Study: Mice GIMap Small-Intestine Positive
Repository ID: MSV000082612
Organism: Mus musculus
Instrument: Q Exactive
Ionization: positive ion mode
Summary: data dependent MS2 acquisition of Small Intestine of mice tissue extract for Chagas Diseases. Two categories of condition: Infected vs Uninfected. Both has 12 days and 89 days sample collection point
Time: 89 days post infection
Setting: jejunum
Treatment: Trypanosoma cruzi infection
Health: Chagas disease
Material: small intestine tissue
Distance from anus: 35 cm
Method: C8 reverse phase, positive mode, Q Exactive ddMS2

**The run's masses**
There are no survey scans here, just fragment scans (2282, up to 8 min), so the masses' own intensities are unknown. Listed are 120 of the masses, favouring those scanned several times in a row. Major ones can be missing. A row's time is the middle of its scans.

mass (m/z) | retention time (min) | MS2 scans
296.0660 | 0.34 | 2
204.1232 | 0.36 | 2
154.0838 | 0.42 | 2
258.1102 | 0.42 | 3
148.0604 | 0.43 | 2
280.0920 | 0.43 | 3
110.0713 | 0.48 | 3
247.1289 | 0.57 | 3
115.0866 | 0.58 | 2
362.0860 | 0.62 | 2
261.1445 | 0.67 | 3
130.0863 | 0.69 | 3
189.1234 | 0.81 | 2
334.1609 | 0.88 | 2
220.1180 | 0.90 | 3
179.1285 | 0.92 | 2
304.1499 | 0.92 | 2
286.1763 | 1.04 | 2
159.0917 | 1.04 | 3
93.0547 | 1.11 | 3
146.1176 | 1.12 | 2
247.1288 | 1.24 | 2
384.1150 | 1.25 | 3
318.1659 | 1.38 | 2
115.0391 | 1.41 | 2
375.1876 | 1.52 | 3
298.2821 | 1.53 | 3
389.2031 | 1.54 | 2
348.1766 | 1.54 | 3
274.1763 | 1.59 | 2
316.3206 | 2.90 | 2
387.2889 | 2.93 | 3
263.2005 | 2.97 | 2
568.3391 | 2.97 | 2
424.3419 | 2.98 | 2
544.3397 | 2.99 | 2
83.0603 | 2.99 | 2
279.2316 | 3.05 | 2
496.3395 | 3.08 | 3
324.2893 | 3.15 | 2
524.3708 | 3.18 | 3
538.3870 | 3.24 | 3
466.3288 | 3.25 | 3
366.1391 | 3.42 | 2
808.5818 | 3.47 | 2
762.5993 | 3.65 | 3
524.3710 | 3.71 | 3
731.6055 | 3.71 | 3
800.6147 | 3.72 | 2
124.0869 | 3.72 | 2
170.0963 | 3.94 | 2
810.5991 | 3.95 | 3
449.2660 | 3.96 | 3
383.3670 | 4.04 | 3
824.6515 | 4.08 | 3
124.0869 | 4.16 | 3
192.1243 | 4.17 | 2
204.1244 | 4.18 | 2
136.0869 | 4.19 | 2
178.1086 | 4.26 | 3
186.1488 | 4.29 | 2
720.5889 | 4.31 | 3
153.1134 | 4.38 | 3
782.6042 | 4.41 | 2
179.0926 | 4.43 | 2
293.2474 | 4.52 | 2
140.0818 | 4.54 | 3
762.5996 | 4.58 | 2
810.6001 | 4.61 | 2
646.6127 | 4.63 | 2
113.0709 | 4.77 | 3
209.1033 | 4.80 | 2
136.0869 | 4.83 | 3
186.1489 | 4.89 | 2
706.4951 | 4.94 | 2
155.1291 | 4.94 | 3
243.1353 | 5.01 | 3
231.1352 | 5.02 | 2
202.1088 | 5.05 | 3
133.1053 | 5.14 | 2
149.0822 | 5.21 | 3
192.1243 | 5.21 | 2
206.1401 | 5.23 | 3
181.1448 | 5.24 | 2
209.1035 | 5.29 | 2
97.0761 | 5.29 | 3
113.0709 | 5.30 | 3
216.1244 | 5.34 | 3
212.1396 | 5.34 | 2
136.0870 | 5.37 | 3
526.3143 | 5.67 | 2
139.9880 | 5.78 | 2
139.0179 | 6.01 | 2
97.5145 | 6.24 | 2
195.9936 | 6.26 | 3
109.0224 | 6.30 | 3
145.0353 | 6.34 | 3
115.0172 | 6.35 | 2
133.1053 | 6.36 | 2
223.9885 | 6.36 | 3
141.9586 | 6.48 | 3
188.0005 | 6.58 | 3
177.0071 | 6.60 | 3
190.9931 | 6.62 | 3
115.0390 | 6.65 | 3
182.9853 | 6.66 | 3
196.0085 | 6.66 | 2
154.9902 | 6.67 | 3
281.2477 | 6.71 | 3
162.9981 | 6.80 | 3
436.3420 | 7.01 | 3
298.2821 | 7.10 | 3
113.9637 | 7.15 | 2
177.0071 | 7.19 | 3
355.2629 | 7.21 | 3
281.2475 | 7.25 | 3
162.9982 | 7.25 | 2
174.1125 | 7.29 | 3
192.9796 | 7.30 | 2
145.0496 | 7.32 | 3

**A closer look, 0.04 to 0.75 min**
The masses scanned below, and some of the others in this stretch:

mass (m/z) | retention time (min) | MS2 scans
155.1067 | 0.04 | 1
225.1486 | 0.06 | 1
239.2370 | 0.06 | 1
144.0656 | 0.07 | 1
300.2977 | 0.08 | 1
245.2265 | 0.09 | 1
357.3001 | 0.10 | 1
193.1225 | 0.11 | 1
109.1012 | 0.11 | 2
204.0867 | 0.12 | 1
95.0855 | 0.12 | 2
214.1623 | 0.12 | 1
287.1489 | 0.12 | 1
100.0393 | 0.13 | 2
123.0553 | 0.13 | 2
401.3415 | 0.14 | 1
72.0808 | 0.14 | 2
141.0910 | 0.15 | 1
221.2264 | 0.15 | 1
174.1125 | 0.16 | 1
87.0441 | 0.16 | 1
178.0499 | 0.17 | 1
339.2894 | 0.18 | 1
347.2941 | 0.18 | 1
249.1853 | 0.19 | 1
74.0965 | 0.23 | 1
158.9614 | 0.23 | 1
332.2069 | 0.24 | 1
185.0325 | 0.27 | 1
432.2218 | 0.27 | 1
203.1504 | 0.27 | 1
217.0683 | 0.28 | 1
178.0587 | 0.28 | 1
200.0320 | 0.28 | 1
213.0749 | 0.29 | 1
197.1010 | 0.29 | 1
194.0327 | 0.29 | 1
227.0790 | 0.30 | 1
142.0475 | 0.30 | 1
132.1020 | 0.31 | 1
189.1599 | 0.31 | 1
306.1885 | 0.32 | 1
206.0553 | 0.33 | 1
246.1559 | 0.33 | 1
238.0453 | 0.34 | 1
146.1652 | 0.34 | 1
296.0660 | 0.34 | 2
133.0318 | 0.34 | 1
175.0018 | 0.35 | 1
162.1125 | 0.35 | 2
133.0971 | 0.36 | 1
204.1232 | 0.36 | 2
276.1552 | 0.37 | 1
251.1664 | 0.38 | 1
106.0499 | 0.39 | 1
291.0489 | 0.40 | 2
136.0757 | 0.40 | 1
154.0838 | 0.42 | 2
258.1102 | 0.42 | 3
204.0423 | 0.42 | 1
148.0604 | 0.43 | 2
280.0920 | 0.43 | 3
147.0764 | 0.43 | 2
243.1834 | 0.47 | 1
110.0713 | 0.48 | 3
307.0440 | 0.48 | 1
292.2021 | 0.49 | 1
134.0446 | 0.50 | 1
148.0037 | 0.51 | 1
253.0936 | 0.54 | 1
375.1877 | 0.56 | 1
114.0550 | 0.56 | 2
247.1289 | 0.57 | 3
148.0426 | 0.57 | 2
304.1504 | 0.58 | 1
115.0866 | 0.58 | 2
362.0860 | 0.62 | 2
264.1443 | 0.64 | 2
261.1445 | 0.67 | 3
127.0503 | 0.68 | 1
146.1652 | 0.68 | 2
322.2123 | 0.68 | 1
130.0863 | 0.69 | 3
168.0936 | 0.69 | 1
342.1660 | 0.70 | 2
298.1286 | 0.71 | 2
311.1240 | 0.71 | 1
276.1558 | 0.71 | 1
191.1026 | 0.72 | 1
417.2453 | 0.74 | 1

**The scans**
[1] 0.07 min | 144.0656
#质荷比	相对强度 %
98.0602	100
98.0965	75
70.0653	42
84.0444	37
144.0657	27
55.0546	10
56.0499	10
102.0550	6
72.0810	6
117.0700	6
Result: Composition C6H10NO3+; not identified further.
Assigned peaks:
  55.0546: C4H7+ loss of C2H3NO3
  56.0499: C3H6N+ loss of C3H4O3
  70.0653: C4H8N+ loss of C2H2O3
  72.0810: C4H10N+ loss of C2O3
  84.0444: C4H6NO+ loss of C2H4O2
  98.0602: C5H8NO+ loss of CH2O2
  102.0550: C4H8NO2+ loss of C2H2O
  144.0657: precursor

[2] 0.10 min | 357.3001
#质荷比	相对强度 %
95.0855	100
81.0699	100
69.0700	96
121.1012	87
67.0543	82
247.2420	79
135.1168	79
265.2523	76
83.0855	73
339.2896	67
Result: A weak lead: MG 18:1, C21H40O4, [M+H]+.
Assigned peaks:
  67.0543: C5H7+
  69.0700: C5H9+
  81.0699: C6H9+
  83.0855: C6H11+
  95.0855: C7H11+
  121.1012: C9H13+
  135.1168: C10H15+
  247.2420: C18H31+
  265.2523: C18H33O+ loss of C3H8O3
  339.2896: C21H39O3+ loss of H2O

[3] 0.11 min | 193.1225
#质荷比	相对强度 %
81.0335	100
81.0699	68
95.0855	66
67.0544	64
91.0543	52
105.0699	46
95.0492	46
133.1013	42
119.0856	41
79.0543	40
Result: Composition C12H17O2+; not identified further.
Assigned peaks:
  67.0544: C5H7+
  79.0543: C6H7+
  81.0335: C5H5O+
  81.0699: C6H9+
  91.0543: C7H7+
  95.0492: C6H7O+ loss of C6H10O
  95.0855: C7H11+ loss of C5H6O2
  105.0699: C8H9+ loss of C4H8O2
  119.0856: C9H11+ loss of C3H6O2
  133.1013: C10H13+ loss of C2H4O2

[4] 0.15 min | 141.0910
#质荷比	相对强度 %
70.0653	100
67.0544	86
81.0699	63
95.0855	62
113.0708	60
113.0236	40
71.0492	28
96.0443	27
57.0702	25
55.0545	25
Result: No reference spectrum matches. Formula: undetermined. Precursor loses CH2O2 to 95.0855, C2H4O2 to 81.0699. By mass alone: 113.0708 C5H9N2O+, 96.0443 C5H6NO+, 95.0855 C7H11+, 81.0699 C6H9+, 71.0492 C4H7O+, 70.0653 C4H8N+, 67.0544 C5H7+, 57.0702 C4H9+, 55.0545 C4H7+.

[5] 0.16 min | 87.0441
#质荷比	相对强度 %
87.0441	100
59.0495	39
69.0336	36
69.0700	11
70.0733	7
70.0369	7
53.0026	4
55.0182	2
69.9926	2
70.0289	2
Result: Likely formula C4H6O2 ([M+H]+, ion C4H7O2+).
Ranked candidates for C4H6O2 [M+H]+:
  gamma-Butyrolactone, O=C1CCCO1, p=12%
  Cyclopropane carboxylic acid, O=C(O)C1CC1, p=3%
  CC(=O)C(C)=O, p=3%
  other, p=82%
Assigned peaks:
  53.0026: C3HO+
  55.0182: C3H3O+ loss of CH4O
  59.0495: C3H7O+ loss of CO
  69.0336: C4H5O+ loss of H2O
  87.0441: precursor

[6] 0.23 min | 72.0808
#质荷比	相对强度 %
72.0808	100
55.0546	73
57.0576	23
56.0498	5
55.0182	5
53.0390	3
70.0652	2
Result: Composition C4H10N+; not identified further. May be an in-source fragment.
Assigned peaks:
  55.0546: C4H7+ loss of NH3
  56.0498: C3H6N+ loss of CH4
  72.0808: precursor

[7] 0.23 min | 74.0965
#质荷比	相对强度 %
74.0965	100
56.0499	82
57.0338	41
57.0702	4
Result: Best ion formula, uncertain: C4H12N+.

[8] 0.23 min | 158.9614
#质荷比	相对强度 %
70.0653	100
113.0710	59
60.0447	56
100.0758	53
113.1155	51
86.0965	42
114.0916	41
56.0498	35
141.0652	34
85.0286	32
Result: Likely salt cluster ion. This scan alone may not settle the call.

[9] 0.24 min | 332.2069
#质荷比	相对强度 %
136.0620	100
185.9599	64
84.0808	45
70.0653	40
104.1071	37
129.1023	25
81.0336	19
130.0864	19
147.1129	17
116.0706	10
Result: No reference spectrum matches. Formula: undetermined. By mass alone: 147.1129 C6H15N2O2+, 136.0620 C5H6N5+, 130.0864 C6H12NO2+, 129.1023 C6H13N2O+, 116.0706 C5H10NO2+, 104.1071 C5H14NO+, 84.0808 C5H10N+, 81.0336 C5H5O+, 70.0653 C4H8N+.

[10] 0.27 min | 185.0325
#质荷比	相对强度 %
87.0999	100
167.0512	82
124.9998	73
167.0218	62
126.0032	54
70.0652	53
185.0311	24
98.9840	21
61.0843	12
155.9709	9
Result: Best ion formula, uncertain: C5H10KN2O3+. This scan alone may not settle the call.

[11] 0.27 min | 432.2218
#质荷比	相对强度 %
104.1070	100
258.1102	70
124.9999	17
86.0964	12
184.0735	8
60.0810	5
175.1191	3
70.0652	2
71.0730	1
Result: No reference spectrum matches. Formula: undetermined. By mass alone: 104.1070 C5H14NO+, 86.0964 C5H12N+, 60.0810 C3H10N+.

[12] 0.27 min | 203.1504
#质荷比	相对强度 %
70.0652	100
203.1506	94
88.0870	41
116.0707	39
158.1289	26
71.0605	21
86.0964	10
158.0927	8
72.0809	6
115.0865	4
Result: [M+H]+ of C8H18N4O2; best candidate, uncertain: Symmetric dimethylarginine, CN=C(NC)NCCCC(N)C(=O)O. Class: Carboxylic acids and derivatives.
Ranked candidates for C8H18N4O2 [M+H]+:
  Symmetric dimethylarginine, CN=C(NC)NCCCC(N)C(=O)O, p=52%
  N,N-dimethylarginine, [H]N=C(NCCCC(N)C(=O)O)N(C)C, p=12%
  other, p=36%
Assigned peaks:
  70.0652: C4H8N+
  71.0605: C3H7N2+
  72.0809: C4H10N+
  86.0964: C5H12N+
  88.0870: C3H10N3+
  116.0707: C5H10NO2+ loss of C3H9N3
  158.0927: C6H12N3O2+ loss of C2H7N
  158.1289: C7H16N3O+ loss of CH3NO
  203.1506: precursor

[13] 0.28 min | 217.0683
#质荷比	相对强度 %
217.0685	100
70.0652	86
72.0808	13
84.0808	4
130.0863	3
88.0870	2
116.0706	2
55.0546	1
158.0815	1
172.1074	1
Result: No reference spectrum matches. Formula: undetermined. By mass alone: 70.0652 C4H8N+.

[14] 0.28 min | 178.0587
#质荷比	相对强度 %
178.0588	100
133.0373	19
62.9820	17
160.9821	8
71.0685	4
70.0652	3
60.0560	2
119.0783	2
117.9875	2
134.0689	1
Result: histidine, NC(Cc1c[nH]cn1)C(=O)O; C6H9N3O2, [M+Na]+. No standard was run.

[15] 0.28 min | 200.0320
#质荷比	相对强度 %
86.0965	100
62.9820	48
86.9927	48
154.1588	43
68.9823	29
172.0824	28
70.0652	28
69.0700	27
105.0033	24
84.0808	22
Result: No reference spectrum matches. Formula: undetermined.

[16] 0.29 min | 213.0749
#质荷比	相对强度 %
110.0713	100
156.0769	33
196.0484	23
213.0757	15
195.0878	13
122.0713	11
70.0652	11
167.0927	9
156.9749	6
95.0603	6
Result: Tentatively Arginine, NC(N)=NCCCC(N)C(=O)O or a related isomer (C6H14N4O2, [M+K]+). Class: Carboxylic acids and derivatives. This scan alone may not settle the call.
Ranked candidates for C6H14N4O2 [M+K]+:
  Arginine, NC(N)=NCCCC(N)C(=O)O, p=30%
  other, p=70%
Assigned peaks:
  70.0652: C4H8N+
  95.0603: C5H7N2+
  110.0713: C5H8N3+
  122.0713: C6H8N3+
  156.0769: C6H10N3O2+
  196.0484: C6H11KN3O2+ loss of NH3
  213.0757: precursor

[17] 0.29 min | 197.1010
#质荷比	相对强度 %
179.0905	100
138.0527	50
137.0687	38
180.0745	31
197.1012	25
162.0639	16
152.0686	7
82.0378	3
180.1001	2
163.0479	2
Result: Comes out with scan 16, and the two masses fit one molecule, C6H14N4O2, as [M+K]+ there and [M+Na]+ here. Arginine, C6H14N4O2, [M+Na]+, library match (level 2). SMILES N=C(N)NCCCC(N)C(=O)O.
Assigned peaks:
  137.0687: C5H10N2NaO+ loss of CH4N2O
  138.0527: C5H9NNaO2+ loss of CH5N3
  179.0905: C6H12N4NaO+ loss of H2O
  180.0745: C6H11N3NaO2+ loss of NH3
  197.1012: precursor

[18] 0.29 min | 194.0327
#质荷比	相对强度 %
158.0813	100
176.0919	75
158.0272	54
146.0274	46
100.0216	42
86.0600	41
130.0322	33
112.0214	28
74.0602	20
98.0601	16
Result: Appears at about the same time as scan 14, and together they fit one molecule, C6H9N3O2, as [M+Na]+ there and [M+K]+ here. That would make the ion C6H9KN3O2+.

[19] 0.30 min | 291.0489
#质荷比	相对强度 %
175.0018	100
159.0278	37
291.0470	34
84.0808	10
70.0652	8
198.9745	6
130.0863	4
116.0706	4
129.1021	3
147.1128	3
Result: [M+K]+ of C10H12N4O4; best candidate, uncertain: Deoxyinosine, O=c1[nH]cnc2c1ncn2C1CC(O)C(CO)O1. This ion alone may not settle the call.
Assigned peaks:
  70.0652: C4H8N+
  84.0808: C5H10N+
  291.0470: precursor

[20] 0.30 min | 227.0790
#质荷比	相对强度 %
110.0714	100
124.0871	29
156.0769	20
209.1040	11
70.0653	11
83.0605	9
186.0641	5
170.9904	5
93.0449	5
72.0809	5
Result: Composition C11H12N2NaO2+; not identified further. This ion alone may not settle the call.

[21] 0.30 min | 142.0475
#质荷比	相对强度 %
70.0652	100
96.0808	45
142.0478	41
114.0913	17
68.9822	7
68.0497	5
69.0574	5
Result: Likely formula C4H9NO3 ([M+Na]+, ion C4H9NNaO3+). Class: Carboxylic acids and derivatives.
Ranked candidates for C4H9NO3 [M+Na]+:
  Homoserine, NC(CCO)C(=O)O, p=26%
  threonine, CC(O)C(N)C(=O)O, p=19%
  other, p=55%
Assigned peaks:
  68.0497: C4H6N+
  142.0478: precursor

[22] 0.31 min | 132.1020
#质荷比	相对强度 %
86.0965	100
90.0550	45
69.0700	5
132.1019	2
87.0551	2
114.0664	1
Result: Tentatively Leucine, CC(C)CC(N)C(=O)O or a related isomer (C6H13NO2, [M+H]+).
Assigned peaks:
  69.0700: C5H9+ loss of CH5NO2
  86.0965: C5H12N+ loss of CH2O2
  90.0550: C3H8NO2+ loss of C3H6
  132.1019: precursor

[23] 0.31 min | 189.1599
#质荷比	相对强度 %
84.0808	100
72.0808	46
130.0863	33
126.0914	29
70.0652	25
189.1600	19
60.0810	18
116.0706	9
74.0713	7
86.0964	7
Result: Composition C9H21N2O2+; not identified further. Class: Carboxylic acids and derivatives.
Assigned peaks:
  60.0810: C3H10N+
  70.0652: C4H8N+
  72.0808: C4H10N+
  84.0808: C5H10N+
  86.0964: C5H12N+
  116.0706: C5H10NO2+ loss of C4H11N
  126.0914: C7H12NO+
  130.0863: C6H12NO2+ loss of C3H9N
  189.1600: precursor

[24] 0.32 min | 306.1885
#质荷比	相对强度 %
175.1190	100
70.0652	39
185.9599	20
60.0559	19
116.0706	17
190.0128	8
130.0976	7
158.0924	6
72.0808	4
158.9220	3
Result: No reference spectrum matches. Formula: undetermined. By mass alone: 158.0924 C6H12N3O2+, 130.0976 C5H12N3O+, 70.0652 C4H8N+.

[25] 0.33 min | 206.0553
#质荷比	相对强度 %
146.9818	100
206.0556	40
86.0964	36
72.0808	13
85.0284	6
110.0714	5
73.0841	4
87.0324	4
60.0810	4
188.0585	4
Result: [M+Na]+ of C5H14NO4P; best candidate, uncertain: Phosphocholine, C[N+](C)(C)CCOP(=O)([O-])O.
Ranked candidates for C5H14NO4P [M+Na]+:
  Phosphocholine, C[N+](C)(C)CCOP(=O)([O-])O, p=70%
  other, p=30%
Assigned peaks:
  72.0808: C4H10N+
  86.0964: C5H12N+
  146.9818: C2H5NaO4P+ loss of C3H9N
  206.0556: precursor

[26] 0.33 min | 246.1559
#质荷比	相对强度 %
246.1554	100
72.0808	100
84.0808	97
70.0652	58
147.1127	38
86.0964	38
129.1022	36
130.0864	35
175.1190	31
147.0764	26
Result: Likely formula C9H19N5O3 ([M+H]+, ion C9H20N5O3+). Class: Carboxylic acids and derivatives.
Ranked candidates for C9H19N5O3 [M+H]+:
  alanylarginine, CC(N)C(=O)NC(CCCN=C(N)N)C(=O)O, p=22%
  Arginylalanine, CC(NC(=O)C(N)CCCNC(=N)N)C(=O)O, p=13%
  other, p=65%
Assigned peaks:
  70.0652: C4H8N+
  72.0808: C4H10N+
  84.0808: C5H10N+
  86.0964: C5H12N+
  129.1022: C6H13N2O+
  130.0864: C6H12NO2+
  147.0764: C5H11N2O3+ loss of C4H9N3
  147.1127: C6H15N2O2+ loss of C3H5N3O
  175.1190: C6H15N4O2+ loss of C3H5NO
  246.1554: precursor

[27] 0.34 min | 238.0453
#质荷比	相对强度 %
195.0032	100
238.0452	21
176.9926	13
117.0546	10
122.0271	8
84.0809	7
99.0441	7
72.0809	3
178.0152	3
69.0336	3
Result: Likely glycerol-3-phosphoethanolamine, NCCOP(=O)(O)OCC(O)CO (C5H14NO6P, [M+Na]+).
Ranked candidates for C5H14NO6P [M+Na]+:
  glycerol-3-phosphoethanolamine, NCCOP(=O)(O)OCC(O)CO, p=77%
  other, p=23%
Assigned peaks:
  84.0809: C5H10N+
  99.0441: C5H7O2+
  117.0546: C5H9O3+
  176.9926: C3H7NaO5P+ loss of C2H7NO
  195.0032: C3H9NaO6P+ loss of C2H5N
  238.0452: precursor

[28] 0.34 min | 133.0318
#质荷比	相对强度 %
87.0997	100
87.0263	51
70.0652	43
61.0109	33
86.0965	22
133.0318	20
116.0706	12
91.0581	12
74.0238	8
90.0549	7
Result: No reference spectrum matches. Formula: undetermined. Precursor loses CH2O2 to 87.0263.

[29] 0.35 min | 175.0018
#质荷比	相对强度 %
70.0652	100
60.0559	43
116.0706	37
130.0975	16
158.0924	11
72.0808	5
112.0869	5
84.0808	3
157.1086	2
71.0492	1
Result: Best ion formula, uncertain: C5H4KN4O+. This ion alone may not settle the call. Much of the strong signal is not assigned to this ion.

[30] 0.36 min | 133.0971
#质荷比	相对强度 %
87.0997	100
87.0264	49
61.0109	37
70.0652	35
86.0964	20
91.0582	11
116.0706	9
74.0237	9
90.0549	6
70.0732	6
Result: Composition C5H13N2O2+; not identified further. May be an in-source fragment. Much of the strong signal is not assigned to this ion.

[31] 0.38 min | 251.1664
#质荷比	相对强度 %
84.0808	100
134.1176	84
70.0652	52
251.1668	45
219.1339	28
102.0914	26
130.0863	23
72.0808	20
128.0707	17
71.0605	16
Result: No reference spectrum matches. Formula: undetermined.

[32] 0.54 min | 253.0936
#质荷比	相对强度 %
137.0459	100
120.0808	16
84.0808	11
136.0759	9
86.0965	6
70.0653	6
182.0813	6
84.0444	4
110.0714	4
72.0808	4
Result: Level 3: C10H12N4O4 | [M+H]+ | Deoxyinosine or isomer | c1nc(=O)c2ncn(C3CC(O)C(CO)O3)c2[nH]1.
Assigned peaks:
  137.0459: C5H5N4O+

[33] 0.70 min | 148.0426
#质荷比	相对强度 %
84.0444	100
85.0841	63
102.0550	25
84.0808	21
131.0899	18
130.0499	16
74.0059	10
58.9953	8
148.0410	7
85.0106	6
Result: Composition C5H10NO2S+; not identified further.
Assigned peaks:
  58.9953: C2H3S+ loss of C3H7NO2
  74.0059: C2H4NS+ loss of C3H6O2
  84.0444: C4H6NO+ loss of CH4OS
  84.0808: C5H10N+ loss of O2S
  85.0106: C4H5S+ loss of CH5NO2
  102.0550: C4H8NO2+ loss of CH2S
  148.0410: precursor

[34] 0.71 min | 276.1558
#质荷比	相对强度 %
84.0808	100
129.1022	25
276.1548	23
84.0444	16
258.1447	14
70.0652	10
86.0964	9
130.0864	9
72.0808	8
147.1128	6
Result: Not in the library, but it fragments like Lysylproline (NCCCCC(N)C(=O)N1CCCC1C(=O)O) offset by +31.9898 = +O2. Ion C11H22N3O5+, neutral C11H21N3O5. The formula is firmer than the structure.
Assigned peaks:
  70.0652: C4H8N+
  72.0808: C4H10N+
  84.0444: C4H6NO+
  84.0808: C5H10N+
  86.0964: C5H12N+
  129.1022: C6H13N2O+
  130.0864: C6H12NO2+
  147.1128: C6H15N2O2+
  258.1447: C11H20N3O4+ loss of H2O
  276.1548: precursor

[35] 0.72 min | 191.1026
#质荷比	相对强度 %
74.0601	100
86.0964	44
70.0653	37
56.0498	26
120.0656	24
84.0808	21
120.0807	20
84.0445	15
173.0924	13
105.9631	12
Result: Likely formula C7H14N2O4 ([M+H]+, ion C7H15N2O4+). Class: Carboxylic acids and derivatives.
Ranked candidates for C7H14N2O4 [M+H]+:
  alanyl-threonine, CC(N)C(=O)NC(C(=O)O)C(C)O, p=18%
  H-thr-ala-oh, CC(NC(=O)C(N)C(C)O)C(=O)O, p=4%
  other, p=78%
Assigned peaks:
  56.0498: C3H6N+
  70.0653: C4H8N+
  74.0601: C3H8NO+
  84.0445: C4H6NO+
  84.0808: C5H10N+
  86.0964: C5H12N+
  120.0656: C4H10NO3+ loss of C3H5NO
  173.0924: C7H13N2O3+ loss of H2O

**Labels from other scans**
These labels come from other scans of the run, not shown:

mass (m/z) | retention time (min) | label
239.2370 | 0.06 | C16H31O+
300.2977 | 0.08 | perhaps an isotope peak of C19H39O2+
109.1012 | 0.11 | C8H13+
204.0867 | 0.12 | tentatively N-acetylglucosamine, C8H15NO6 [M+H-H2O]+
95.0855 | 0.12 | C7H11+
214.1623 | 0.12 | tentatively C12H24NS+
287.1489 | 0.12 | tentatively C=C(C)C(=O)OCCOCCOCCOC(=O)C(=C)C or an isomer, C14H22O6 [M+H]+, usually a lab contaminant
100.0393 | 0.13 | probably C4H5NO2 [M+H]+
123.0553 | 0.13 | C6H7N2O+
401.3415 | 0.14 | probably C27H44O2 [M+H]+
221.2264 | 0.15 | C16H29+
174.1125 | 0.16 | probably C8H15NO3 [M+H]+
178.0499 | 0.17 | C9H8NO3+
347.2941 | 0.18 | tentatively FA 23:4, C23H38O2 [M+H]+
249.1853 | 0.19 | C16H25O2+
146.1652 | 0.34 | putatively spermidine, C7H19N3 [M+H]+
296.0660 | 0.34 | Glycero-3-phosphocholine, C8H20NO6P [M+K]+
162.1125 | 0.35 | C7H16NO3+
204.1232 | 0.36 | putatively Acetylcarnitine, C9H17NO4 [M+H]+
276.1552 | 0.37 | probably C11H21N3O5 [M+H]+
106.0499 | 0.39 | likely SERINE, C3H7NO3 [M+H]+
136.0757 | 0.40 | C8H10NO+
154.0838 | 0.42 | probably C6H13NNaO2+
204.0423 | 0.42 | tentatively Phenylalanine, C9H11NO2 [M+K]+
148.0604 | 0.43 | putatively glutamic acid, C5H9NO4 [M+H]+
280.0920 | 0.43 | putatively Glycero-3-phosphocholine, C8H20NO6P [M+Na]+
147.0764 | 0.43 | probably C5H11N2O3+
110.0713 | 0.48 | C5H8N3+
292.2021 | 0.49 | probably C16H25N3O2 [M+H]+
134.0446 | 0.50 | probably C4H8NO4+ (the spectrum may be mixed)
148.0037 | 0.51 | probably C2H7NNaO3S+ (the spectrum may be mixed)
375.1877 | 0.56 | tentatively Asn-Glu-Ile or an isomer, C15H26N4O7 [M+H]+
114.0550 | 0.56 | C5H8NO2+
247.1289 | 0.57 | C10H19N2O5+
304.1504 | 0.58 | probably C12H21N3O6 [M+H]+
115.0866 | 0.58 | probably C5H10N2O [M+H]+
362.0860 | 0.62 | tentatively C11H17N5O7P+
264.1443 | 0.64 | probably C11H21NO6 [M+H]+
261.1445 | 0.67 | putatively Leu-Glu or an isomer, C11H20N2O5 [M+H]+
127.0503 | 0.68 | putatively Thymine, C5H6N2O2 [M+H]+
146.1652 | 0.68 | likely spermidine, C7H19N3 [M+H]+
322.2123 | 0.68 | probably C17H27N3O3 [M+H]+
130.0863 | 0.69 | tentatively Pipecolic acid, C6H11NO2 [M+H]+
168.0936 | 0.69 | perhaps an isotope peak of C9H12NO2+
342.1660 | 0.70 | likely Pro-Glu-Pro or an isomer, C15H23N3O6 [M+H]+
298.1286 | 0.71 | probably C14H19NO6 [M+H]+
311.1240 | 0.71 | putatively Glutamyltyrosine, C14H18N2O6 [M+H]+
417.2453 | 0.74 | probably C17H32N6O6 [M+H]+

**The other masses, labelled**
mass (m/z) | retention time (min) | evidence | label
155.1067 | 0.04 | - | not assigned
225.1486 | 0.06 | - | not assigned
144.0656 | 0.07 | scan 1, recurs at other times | C6H10NO3+ (perhaps background, or a peak's tail)
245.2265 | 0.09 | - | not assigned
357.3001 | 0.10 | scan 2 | tentatively MG 18:1, C21H40O4 [M+H]+
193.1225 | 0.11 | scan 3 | C12H17O2+
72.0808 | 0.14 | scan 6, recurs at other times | C4H10N+ (perhaps background, or a peak's tail)
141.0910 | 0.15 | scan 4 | not assigned
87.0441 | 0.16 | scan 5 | probably C4H6O2 [M+H]+
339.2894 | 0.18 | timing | probably [M+H-H2O]+ of the molecule that gives 357.3001 (tentatively MG 18:1)
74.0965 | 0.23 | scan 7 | tentatively C4H12N+
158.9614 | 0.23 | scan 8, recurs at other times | probably a salt cluster ion (perhaps background, or a peak's tail)
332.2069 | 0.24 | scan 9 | not assigned
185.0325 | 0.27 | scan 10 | tentatively C5H10KN2O3+
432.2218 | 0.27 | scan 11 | not assigned
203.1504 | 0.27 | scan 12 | tentatively Symmetric dimethylarginine, C8H18N4O2 [M+H]+
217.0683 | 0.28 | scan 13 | not assigned
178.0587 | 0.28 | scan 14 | likely histidine, C6H9N3O2 [M+Na]+
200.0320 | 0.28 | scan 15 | not assigned
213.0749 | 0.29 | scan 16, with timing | probably [M+K]+ of the molecule that gives 197.1010 (putatively Arginine)
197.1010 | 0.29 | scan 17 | putatively Arginine, C6H14N4O2 [M+Na]+
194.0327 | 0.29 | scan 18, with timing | probably [M+K]+ of the molecule that gives 178.0587 (likely histidine)
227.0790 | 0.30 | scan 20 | probably C11H12N2NaO2+
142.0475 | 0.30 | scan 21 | probably C4H9NO3 [M+Na]+
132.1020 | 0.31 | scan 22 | tentatively Leucine or an isomer, C6H13NO2 [M+H]+
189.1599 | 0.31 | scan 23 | C9H21N2O2+
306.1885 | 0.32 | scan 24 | not assigned
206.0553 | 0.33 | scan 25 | tentatively Phosphocholine, C5H14NO4P [M+Na]+
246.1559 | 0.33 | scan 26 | probably C9H19N5O3 [M+H]+
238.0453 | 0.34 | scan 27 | likely glycerol-3-phosphoethanolamine, C5H14NO6P [M+Na]+
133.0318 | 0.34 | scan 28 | not assigned
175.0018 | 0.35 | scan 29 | tentatively C5H4KN4O+ (the spectrum may be mixed)
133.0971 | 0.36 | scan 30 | probably C5H13N2O2+ (the spectrum may be mixed)
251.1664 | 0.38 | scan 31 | not assigned
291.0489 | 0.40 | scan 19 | tentatively Deoxyinosine, C10H12N4O4 [M+K]+
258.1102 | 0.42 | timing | probably [M+H]+ of the molecule that gives 280.0920 (putatively Glycero-3-phosphocholine)
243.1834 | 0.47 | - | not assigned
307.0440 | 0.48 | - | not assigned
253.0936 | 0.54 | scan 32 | tentatively Deoxyinosine or an isomer, C10H12N4O4 [M+H]+
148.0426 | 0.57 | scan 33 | C5H10NO2S+
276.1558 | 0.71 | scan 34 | C11H22N3O5+
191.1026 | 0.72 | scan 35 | probably C7H14N2O4 [M+H]+

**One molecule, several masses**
- At 0.10 min, 2 masses probably come from one molecule, tentatively MG 18:1 (C21H40O4): 357.3001 [M+H]+ and 339.2894 [M+H-H2O]+.
- At 0.28 min, 2 masses probably come from one molecule, likely histidine (C6H9N3O2): 178.0587 [M+Na]+ and 194.0327 [M+K]+.
- At 0.29 min, 2 masses probably come from one molecule, putatively Arginine (C6H14N4O2): 197.1010 [M+Na]+ and 213.0749 [M+K]+.
- At 0.43 min, 2 masses probably come from one molecule, putatively Glycero-3-phosphocholine (C8H20NO6P): 280.0920 [M+Na]+ and 258.1102 [M+H]+.